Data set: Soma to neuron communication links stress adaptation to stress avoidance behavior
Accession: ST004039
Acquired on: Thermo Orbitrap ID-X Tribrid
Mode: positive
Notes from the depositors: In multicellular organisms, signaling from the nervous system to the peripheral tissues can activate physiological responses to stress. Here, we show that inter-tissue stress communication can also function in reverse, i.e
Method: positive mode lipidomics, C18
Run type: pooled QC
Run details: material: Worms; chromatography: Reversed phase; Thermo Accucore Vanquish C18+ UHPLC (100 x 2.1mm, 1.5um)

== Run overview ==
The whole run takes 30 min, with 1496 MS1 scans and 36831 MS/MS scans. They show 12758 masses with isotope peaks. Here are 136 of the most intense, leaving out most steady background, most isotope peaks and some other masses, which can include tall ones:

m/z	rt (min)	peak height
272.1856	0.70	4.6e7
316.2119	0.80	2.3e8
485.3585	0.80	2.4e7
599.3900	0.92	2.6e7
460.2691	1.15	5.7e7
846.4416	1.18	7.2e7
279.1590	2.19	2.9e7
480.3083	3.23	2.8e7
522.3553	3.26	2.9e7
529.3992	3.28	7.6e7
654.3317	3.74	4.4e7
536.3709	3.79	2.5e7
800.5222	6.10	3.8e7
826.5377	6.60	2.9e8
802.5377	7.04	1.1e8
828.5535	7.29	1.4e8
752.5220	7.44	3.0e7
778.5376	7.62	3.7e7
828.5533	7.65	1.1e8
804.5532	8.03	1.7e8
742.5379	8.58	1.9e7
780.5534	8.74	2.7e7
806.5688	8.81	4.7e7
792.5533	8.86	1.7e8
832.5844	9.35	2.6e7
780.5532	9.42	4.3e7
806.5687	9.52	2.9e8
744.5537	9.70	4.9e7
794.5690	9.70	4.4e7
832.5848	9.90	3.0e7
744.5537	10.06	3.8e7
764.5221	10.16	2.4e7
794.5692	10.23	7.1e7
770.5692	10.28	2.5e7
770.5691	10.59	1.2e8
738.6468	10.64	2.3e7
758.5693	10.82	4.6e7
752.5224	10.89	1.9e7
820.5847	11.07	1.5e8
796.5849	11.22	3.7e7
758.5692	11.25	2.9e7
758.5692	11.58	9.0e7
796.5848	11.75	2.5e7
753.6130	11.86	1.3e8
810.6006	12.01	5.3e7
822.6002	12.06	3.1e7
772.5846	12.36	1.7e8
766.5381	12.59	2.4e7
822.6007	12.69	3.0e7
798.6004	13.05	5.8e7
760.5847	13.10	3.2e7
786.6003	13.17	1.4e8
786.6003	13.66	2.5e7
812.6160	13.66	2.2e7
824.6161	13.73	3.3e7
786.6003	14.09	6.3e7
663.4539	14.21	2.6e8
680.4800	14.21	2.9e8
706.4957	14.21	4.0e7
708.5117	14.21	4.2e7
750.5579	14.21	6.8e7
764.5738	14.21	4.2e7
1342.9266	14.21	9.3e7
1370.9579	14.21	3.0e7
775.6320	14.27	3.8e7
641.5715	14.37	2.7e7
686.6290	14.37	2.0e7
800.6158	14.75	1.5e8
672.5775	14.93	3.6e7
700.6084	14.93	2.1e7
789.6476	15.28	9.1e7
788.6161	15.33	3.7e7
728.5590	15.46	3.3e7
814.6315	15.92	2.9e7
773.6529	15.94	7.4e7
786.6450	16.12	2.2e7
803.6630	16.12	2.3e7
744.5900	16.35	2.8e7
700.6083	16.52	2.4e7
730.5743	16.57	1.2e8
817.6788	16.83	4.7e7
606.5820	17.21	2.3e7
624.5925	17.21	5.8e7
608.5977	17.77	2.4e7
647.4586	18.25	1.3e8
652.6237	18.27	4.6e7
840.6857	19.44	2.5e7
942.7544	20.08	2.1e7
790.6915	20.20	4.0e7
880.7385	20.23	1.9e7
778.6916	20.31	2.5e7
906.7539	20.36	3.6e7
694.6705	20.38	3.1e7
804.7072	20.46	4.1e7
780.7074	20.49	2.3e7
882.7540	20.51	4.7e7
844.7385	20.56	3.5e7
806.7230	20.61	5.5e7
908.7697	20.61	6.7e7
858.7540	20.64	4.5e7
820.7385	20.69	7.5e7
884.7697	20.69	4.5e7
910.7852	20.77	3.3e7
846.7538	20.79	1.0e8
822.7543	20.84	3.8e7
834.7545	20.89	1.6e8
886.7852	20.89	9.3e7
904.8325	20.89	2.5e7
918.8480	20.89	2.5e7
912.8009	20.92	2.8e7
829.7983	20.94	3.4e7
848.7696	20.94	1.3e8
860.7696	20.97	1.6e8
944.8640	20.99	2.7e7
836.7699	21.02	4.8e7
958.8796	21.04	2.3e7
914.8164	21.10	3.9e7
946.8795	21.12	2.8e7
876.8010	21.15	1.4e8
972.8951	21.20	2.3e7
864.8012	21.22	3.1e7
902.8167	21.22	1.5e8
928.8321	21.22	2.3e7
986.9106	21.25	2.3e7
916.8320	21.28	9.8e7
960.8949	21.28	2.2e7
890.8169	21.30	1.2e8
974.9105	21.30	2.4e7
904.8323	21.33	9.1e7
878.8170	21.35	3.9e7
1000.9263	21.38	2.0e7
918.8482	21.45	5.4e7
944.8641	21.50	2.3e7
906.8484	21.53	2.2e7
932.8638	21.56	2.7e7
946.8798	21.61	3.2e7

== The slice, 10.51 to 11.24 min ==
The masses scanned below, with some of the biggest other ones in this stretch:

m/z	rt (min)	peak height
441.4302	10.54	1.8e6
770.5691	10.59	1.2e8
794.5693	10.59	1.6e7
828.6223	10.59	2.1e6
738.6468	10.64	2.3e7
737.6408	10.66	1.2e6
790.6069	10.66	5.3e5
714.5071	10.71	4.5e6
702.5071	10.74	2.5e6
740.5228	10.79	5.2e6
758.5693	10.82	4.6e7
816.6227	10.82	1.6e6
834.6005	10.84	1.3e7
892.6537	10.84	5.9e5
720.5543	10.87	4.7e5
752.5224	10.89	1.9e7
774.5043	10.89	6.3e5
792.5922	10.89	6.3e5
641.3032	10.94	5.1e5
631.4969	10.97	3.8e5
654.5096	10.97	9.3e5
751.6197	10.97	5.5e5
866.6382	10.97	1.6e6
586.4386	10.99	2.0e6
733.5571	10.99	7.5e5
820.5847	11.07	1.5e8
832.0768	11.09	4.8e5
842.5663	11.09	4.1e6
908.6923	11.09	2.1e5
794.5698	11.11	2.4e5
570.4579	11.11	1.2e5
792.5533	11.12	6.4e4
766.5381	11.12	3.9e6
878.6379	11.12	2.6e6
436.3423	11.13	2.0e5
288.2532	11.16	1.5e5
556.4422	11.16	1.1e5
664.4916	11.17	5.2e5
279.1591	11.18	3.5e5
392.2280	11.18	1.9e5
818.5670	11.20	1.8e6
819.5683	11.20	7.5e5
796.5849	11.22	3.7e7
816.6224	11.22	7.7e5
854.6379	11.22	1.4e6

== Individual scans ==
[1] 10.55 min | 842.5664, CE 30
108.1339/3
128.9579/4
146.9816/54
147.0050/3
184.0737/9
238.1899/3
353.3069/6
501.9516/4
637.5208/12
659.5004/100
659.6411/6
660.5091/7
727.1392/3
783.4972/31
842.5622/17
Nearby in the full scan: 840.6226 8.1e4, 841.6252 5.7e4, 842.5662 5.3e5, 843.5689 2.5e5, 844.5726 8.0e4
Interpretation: Ion C47H82NNaO8P+, likely [M+Na]+ of C47H82NO8P; structure open. Class: Glycerophospholipids.
Assigned peaks:
- 842.5622 = C47H82NNaO8P+ (precursor)
- 637.5208 = C45H67NO+•
- 146.9816 = C2H5NaO4P+

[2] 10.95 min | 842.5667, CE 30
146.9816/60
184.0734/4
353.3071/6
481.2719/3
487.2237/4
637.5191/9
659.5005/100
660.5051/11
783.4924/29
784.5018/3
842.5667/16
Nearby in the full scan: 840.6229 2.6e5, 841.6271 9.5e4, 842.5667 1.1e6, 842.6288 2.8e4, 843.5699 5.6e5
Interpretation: Ion C47H82NNaO8P+, likely [M+Na]+ of C47H82NO8P; structure open. Class: Glycerophospholipids.
Assigned peaks:
- 842.5667 = C47H82NNaO8P+ (precursor)
- 783.4924 = C44H73NaO8P+ (loss of C3H9N)
- 637.5191 = C42H69O4+
- 146.9816 = C2H5NaO4P+

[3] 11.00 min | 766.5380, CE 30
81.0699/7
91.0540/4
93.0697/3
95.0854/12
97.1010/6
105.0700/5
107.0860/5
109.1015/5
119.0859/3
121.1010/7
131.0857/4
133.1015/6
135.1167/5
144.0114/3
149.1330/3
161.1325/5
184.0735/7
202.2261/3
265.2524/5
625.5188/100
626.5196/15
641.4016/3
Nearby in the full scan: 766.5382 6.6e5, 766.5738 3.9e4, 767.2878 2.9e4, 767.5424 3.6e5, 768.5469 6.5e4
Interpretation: Ion formula C43H77NO8P+; adduct and structure open. Class: Glycerophospholipids.
Assigned peaks:
- 625.5188 = C41H69O4+
- 265.2524 = C18H33O+
- 184.0735 = C5H15NO4P+
- 161.1325 = C12H17+
- 135.1167 = C10H15+
- 133.1015 = C10H13+
- 121.1010 = C9H13+
- 109.1015 = C8H13+
- 107.0860 = C8H11+
- 105.0700 = C8H9+
- 97.1010 = C7H13+
- 95.0854 = C7H11+
- 91.0540 = C7H7+
- 81.0699 = C6H9+

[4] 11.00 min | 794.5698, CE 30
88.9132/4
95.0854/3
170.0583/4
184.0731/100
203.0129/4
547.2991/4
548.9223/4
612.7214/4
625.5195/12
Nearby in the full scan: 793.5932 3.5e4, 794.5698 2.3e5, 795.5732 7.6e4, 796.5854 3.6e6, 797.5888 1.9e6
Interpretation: Ion formula C45H81NO8P+; adduct and structure open. Class: Glycerophospholipids.
Assigned peaks:
- 625.5195 = C41H69O4+
- 184.0731 = C5H15NO4P+

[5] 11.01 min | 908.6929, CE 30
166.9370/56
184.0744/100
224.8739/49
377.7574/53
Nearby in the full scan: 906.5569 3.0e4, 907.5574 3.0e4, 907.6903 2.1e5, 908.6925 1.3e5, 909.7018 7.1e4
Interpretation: Tentative composition C52H96N2O8P+. What was isolated is the M+1 isotope of that ion.

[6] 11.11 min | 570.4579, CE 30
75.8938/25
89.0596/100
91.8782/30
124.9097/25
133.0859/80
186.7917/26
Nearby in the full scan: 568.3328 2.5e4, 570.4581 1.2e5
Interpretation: Ion C29H64NO9+, likely [M+NH4]+ of C29H60O9; structure open. A better scan would help confirm this.
Assigned peaks:
- 133.0859 = C6H13O3+
- 89.0596 = C4H9O2+

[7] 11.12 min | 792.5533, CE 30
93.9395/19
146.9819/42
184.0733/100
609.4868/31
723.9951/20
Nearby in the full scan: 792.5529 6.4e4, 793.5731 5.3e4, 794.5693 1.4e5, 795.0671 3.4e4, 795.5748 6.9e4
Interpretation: Tentative composition C43H80NNaO8P+. Class: Glycerophospholipids. Another ion of the same compound would help confirm this.
Assigned peaks:
- 609.4868 = C40H65O4+
- 146.9819 = C2H5NaO4P+

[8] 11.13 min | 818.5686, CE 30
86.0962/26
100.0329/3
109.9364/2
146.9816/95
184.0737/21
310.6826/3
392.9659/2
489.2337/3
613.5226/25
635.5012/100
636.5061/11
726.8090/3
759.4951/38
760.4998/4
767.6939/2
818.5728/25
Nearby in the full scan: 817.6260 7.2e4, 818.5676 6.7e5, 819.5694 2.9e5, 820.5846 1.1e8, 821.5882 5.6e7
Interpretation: Tentative composition C45H82NNaO8P+.
Assigned peaks:
- 818.5728 = C45H82NNaO8P+ (precursor)
- 146.9816 = C2H5NaO4P+
- 86.0962 = C5H12N+

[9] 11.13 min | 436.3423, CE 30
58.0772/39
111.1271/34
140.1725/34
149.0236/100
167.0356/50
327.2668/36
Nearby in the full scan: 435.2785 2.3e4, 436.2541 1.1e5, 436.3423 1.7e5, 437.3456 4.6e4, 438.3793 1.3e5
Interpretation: Tentative composition C26H46NO4+.
Assigned peaks:
- 327.2668 = C23H35O+
- 149.0236 = C8H5O3+

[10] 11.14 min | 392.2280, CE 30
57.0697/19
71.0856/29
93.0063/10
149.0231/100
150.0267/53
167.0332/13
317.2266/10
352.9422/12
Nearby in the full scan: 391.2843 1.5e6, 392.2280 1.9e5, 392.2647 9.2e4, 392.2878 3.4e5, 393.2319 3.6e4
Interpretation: Tentative composition C18H34NO8+. The call may need more than this one scan. The spectrum may be mixed.
Assigned peaks:
- 167.0332 = C8H7O4+
- 149.0231 = C8H5O3+
- 71.0856 = C5H11+
- 57.0697 = C4H9+

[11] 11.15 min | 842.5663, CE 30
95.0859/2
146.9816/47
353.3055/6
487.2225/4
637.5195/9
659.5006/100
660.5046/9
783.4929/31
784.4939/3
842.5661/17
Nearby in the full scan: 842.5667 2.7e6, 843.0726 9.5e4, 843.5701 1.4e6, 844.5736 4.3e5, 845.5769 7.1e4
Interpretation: Ion C47H82NNaO8P+, likely [M+Na]+ of C47H82NO8P; structure open. Class: Glycerophospholipids.
Assigned peaks:
- 842.5661 = C47H82NNaO8P+ (precursor)
- 783.4929 = C44H73NaO8P+ (loss of C3H9N)
- 637.5195 = C42H69O4+
- 353.3055 = C22H41O3+
- 146.9816 = C2H5NaO4P+

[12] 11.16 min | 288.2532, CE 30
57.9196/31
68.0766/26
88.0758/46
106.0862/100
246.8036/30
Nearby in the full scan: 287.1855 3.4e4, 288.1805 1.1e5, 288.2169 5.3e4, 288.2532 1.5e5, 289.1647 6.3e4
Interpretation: [M+H]+ of C16H33NO3; a weak lead is Lauryl diethanolamide, CCCCCCCCCCCC(=O)N(CCO)CCO or something close to it. The spectrum may be mixed.
Assigned peaks:
- 106.0862 = C4H12NO2+
- 88.0758 = C4H10NO+
Structure candidates for C16H33NO3 [M+H]+, most likely first:
- 0.32 Lauryl diethanolamide, CCCCCCCCCCCC(=O)N(CCO)CCO
- 0.68 none of these

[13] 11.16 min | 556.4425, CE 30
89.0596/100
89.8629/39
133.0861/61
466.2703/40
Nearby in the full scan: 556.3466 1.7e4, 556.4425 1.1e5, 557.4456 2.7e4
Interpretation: Tentative composition C28H62NO9+.
Assigned peaks:
- 133.0861 = C6H13O3+
- 89.0596 = C4H9O2+
Structure candidates for C28H58O9 [M+NH4]+, most likely first:
- 0.30 Octaethylene glycol monododecyl ether, CCCCCCCCCCCCOCCOCCOCCOCCOCCOCCOCCOCCO
- 0.06 CCCCCCOCCOCCOCCOCCOCCOCCOCCOCCOCCCCCC
- 0.05 CCCCCCCOCCOCCOCCOCCOCCOCCOCCOCCOCCCCC
- 0.59 none of these

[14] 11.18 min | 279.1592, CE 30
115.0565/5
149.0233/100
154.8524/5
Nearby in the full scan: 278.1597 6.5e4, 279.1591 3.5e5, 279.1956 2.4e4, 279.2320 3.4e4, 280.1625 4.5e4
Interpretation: Tentative composition C16H23O4+.
Assigned peaks:
- 149.0233 = C8H5O3+
Structure candidates for C16H22O4 [M+H]+, most likely first:
- 0.26 Dibutyl phthalate, CCCCOC(=O)c1ccccc1C(=O)OCCCC
- 0.05 Diisobutyl phthalate, CC(C)COC(=O)c1ccccc1C(=O)OCC(C)C
- 0.04 Octyl hydrogen phthalate, CCCCCCCCOC(=O)c1ccccc1C(=O)O
- 0.65 none of these

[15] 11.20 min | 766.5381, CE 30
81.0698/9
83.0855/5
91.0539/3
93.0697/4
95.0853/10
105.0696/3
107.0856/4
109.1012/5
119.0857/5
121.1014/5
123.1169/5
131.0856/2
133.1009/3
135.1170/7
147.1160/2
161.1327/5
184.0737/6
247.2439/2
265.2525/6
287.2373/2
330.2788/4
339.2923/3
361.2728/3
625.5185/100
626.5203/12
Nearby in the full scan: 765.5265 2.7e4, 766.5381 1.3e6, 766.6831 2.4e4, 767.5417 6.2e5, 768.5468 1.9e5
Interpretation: Ion formula C43H77NO8P+; adduct and structure open. Class: Glycerophospholipids.
Assigned peaks:
- 625.5185 = C41H69O4+
- 330.2788 = C22H36NO+
- 265.2525 = C18H33O+
- 184.0737 = C5H15NO4P+
- 161.1327 = C12H17+
- 135.1170 = C10H15+
- 123.1169 = C9H15+
- 121.1014 = C9H13+
- 119.0857 = C9H11+
- 109.1012 = C8H13+
- 107.0856 = C8H11+
- 95.0853 = C7H11+
- 93.0697 = C7H9+
- 83.0855 = C6H11+
- 81.0698 = C6H9+

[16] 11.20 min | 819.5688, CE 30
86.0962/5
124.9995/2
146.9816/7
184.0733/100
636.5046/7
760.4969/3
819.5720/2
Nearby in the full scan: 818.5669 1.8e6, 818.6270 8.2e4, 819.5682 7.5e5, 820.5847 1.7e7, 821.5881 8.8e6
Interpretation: Tentative composition C45H82NNaO8P+. What was isolated is the M+1 isotope of that ion.

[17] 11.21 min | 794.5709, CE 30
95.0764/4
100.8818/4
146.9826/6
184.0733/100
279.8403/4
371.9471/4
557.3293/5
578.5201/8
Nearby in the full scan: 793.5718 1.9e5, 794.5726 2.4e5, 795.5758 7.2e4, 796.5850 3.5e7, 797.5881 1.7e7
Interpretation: Ion C45H81NO8P+, likely [M+H]+ of C45H80NO8P; structure open. A better scan would help confirm this.
Assigned peaks:
- 184.0733 = C5H15NO4P+

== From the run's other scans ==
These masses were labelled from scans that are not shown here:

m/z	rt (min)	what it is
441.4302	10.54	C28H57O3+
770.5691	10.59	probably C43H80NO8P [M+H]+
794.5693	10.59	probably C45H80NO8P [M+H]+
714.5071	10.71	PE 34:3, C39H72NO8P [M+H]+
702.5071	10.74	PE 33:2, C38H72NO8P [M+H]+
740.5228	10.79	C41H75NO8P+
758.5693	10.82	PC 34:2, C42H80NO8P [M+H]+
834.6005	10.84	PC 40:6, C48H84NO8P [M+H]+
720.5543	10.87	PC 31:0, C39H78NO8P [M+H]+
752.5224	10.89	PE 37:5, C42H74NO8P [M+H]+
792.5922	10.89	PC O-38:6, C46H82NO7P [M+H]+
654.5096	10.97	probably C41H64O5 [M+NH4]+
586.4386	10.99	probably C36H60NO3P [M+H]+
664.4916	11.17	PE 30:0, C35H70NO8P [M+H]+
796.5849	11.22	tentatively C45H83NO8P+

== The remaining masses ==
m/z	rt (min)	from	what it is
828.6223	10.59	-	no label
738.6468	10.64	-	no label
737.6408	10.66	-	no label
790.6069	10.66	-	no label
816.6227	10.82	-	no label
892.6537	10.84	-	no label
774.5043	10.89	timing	probably [M+Na]+ of the molecule that gives 752.5224 (PE 37:5)
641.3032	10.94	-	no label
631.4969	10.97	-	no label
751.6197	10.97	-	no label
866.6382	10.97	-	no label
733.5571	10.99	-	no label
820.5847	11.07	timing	probably [M+H]+ of the molecule that gives 842.5663 (C47H82NO8P)
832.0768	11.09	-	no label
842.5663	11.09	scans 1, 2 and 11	probably C47H82NO8P [M+Na]+
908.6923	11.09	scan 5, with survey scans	probably an isotope peak of 907.6898
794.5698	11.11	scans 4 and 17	probably C45H80NO8P [M+H]+
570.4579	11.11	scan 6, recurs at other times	probably C29H60O9 [M+NH4]+ (perhaps background, or a peak's tail)
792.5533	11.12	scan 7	tentatively C43H80NNaO8P+
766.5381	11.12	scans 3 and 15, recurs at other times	C43H77NO8P+ (perhaps background, or a peak's tail)
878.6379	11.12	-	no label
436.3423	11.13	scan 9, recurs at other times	tentatively C26H46NO4+ (perhaps background, or a peak's tail)
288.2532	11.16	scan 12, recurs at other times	tentatively Lauryl diethanolamide or an isomer, C16H33NO3 [M+H]+ (the spectrum may be mixed), usually a lab contaminant (perhaps background, or a peak's tail)
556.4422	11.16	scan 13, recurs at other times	tentatively C28H62NO9+ (perhaps background, or a peak's tail)
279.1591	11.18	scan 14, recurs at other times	tentatively C16H23O4+ (perhaps background, or a peak's tail)
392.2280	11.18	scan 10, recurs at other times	tentatively C18H34NO8+ (the spectrum may be mixed) (perhaps background, or a peak's tail)
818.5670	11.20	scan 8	tentatively C45H82NNaO8P+
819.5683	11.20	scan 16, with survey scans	probably an isotope peak of 818.5670
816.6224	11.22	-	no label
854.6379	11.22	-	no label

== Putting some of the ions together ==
- At 10.89 min, 2 masses probably come from one molecule, PE 37:5 (C42H74NO8P): 752.5224 [M+H]+ and 774.5043 [M+Na]+.
- At 11.09 min, 2 masses probably come from one molecule, C47H82NO8P: 842.5663 [M+Na]+ and 820.5847 [M+H]+.